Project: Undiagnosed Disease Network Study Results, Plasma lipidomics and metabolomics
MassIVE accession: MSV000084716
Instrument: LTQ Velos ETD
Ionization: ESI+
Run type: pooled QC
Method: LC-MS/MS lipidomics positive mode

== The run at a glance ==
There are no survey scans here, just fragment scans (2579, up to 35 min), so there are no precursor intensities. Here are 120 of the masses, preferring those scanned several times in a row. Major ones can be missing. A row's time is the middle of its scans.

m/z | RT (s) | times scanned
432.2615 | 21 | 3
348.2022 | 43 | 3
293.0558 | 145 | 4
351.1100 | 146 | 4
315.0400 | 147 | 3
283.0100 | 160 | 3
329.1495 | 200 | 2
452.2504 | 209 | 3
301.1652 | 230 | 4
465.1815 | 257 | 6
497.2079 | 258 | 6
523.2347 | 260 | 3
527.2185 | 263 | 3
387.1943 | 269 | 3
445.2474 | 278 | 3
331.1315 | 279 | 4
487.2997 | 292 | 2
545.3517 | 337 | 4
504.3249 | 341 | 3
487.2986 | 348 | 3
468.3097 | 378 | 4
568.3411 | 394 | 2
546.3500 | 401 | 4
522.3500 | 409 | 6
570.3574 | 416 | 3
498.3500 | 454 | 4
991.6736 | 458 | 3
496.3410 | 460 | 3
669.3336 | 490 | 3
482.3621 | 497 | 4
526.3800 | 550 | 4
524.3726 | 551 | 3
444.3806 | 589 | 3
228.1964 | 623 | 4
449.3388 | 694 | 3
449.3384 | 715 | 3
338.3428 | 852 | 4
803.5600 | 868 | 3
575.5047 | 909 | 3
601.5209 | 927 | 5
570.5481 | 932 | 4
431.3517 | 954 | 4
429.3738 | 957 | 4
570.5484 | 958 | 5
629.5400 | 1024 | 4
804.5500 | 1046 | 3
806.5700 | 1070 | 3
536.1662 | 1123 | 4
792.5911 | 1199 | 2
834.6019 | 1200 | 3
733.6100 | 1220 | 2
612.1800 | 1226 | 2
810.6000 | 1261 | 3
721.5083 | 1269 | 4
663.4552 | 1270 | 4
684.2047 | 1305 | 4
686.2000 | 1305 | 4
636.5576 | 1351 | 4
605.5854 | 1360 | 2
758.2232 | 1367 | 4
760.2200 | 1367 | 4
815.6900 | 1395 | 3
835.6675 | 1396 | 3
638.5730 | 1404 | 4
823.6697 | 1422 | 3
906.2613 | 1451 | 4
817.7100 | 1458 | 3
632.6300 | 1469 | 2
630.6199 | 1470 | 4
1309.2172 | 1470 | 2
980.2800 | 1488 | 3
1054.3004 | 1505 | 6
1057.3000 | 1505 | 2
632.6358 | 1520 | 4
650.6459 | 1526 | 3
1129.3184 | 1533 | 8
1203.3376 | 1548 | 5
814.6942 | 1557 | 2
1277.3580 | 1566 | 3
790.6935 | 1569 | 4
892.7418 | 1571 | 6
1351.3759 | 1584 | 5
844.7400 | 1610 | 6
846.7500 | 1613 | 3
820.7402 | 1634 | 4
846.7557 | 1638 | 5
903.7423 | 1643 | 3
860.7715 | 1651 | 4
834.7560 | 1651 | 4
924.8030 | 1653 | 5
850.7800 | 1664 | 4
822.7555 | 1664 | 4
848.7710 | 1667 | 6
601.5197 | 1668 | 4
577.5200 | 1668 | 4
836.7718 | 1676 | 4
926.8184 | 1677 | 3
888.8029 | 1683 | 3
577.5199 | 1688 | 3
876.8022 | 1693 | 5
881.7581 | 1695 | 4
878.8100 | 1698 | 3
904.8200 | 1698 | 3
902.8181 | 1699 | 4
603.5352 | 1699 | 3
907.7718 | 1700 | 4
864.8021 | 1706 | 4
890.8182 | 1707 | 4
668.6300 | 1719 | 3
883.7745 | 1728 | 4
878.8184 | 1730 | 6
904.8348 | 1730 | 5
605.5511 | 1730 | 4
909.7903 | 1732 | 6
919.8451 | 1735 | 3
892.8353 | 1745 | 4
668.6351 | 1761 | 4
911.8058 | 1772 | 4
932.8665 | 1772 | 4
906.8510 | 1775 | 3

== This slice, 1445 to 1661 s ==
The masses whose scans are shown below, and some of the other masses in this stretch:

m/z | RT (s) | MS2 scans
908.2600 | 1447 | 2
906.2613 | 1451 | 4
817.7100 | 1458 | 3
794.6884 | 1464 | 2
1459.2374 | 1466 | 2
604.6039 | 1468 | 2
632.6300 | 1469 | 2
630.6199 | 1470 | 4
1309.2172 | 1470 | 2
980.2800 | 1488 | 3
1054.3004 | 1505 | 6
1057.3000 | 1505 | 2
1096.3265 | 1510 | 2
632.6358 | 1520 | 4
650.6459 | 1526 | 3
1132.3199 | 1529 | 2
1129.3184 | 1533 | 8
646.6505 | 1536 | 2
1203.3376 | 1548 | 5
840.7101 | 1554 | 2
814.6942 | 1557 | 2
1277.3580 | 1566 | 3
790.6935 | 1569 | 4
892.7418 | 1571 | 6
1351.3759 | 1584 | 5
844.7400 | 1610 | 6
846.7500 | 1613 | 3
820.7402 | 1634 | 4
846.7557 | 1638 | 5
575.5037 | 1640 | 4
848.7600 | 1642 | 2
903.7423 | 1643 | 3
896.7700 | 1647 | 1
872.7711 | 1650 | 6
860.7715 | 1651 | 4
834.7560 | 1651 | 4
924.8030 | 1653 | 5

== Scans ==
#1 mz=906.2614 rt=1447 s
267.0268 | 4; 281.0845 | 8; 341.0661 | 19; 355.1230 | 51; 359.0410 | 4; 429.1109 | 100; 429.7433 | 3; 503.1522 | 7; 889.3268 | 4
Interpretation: Likely siloxane background ion. This scan alone may not settle the call.

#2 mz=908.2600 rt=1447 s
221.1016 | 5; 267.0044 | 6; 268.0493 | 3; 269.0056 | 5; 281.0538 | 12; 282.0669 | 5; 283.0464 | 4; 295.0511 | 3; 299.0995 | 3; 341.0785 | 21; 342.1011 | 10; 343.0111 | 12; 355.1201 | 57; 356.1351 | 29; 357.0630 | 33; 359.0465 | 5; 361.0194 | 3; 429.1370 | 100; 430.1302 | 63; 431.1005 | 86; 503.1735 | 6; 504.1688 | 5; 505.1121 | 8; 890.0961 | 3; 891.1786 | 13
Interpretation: Likely siloxane background ion. This scan alone may not settle the call.

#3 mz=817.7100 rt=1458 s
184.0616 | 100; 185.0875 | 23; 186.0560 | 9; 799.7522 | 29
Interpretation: Tentative composition C47H96N2O6P+. The selected precursor is its M+2 isotope peak.

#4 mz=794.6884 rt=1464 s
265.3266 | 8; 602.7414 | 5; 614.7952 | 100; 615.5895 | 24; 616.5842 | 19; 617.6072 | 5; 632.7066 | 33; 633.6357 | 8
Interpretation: Composition C48H92NO7+; not identified further. This scan alone may not settle the call. Much of the strong signal is not assigned to this ion.

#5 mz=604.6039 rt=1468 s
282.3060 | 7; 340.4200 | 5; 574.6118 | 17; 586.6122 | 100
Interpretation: Likely inorganic or metal-containing ion.

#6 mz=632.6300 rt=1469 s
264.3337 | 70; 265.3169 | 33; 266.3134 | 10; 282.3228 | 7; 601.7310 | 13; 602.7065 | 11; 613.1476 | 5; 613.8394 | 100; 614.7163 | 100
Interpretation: Likely inorganic or metal-containing ion. This scan alone may not settle the call.

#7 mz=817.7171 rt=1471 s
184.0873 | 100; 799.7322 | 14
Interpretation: Likely the lipid SM 42:0;O2 (C47H97N2O6P, [M+H]+). This scan alone may not settle the call.

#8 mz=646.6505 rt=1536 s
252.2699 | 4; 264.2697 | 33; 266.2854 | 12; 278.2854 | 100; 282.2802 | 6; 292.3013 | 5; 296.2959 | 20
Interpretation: Cer 43:1;O2, C43H85NO3, [M+H-H2O]+; ceramide by its class-specific fragments.

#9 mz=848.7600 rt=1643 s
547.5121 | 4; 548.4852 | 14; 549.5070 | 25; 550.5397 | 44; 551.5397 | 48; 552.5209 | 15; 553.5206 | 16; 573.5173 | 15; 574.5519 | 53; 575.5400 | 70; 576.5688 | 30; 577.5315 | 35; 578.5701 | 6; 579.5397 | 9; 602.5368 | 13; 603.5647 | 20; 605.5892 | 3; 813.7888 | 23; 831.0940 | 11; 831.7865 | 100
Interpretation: Tentative composition C53H100NO6+. The selected precursor is its M+2 isotope peak.

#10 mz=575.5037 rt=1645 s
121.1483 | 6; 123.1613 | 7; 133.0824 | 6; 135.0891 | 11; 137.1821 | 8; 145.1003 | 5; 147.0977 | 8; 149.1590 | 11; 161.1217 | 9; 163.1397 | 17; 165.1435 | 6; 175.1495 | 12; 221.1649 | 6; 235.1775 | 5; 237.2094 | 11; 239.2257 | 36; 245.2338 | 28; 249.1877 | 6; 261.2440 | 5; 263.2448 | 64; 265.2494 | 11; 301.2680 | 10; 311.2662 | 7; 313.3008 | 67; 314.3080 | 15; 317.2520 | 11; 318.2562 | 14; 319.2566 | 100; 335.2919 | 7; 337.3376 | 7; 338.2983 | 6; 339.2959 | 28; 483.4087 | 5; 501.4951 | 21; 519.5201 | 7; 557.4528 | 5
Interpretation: Composition C37H67O4+; not identified further. This scan alone may not settle the call.

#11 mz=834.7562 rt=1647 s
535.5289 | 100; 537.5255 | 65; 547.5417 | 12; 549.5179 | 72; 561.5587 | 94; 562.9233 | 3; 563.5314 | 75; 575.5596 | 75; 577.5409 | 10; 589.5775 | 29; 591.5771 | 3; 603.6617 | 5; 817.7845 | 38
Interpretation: Tentative composition C52H100NO6+. This scan alone may not settle the call.

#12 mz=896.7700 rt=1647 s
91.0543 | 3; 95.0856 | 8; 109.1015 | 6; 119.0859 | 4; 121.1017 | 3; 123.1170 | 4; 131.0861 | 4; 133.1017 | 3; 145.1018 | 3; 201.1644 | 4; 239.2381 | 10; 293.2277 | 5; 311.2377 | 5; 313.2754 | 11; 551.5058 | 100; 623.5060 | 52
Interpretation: [M+NH4]+ of TG 54:6, C57H98O6 (rule-based lipid annotation). Only the total of carbons and double bonds is known.

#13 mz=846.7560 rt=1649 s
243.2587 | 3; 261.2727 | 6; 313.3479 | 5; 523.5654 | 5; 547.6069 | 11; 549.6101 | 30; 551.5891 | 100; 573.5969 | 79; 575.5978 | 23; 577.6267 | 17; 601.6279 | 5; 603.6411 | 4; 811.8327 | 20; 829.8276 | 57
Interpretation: Composition C53H100NO6+; not identified further. This scan alone may not settle the call.

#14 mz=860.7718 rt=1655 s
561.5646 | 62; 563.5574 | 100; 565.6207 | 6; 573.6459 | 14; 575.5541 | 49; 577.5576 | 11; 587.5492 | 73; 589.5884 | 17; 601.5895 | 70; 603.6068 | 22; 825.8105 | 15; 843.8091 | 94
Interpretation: Composition C54H102NO6+; not identified further. This scan alone may not settle the call.

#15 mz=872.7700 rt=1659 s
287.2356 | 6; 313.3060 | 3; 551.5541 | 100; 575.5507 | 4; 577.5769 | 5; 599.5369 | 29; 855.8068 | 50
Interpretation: Composition C55H102NO6+; not identified further.

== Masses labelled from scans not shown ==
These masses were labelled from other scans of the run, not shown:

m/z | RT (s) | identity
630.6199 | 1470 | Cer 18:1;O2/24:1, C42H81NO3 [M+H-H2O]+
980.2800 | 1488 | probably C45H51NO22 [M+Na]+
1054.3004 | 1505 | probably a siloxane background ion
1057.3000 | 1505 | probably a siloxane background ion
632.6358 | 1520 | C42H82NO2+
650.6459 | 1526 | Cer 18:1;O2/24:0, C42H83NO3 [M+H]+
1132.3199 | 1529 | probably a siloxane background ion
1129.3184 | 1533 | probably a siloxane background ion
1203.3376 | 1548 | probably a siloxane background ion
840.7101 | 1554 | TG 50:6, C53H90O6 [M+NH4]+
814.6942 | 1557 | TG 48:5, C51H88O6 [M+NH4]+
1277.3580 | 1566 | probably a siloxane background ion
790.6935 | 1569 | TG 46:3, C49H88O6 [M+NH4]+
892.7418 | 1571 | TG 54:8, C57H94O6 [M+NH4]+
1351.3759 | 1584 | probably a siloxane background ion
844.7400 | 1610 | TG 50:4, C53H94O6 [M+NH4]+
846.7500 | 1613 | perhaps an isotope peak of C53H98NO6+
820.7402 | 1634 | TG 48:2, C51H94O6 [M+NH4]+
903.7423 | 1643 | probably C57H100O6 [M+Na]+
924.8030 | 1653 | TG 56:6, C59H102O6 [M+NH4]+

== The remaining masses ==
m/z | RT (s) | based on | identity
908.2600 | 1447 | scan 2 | probably a siloxane background ion
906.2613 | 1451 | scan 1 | probably a siloxane background ion
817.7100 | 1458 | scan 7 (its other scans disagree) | likely SM 42:0;O2, C47H97N2O6P [M+H]+
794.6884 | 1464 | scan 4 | probably C48H92NO7+ (the spectrum may be mixed)
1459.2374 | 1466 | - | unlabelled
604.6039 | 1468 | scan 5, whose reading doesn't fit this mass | unlabelled
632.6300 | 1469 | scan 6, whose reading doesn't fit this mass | unlabelled
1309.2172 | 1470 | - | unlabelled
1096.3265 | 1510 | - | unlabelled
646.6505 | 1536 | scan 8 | Cer 43:1;O2, C43H85NO3 [M+H-H2O]+
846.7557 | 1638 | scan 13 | probably C53H100NO6+
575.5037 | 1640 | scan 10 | probably C37H67O4+
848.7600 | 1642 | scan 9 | perhaps an isotope peak of C53H100NO6+
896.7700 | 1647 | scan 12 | TG 54:6, C57H98O6 [M+NH4]+
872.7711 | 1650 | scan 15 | probably C55H102NO6+
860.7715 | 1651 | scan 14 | probably C54H102NO6+
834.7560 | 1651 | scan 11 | tentatively C52H100NO6+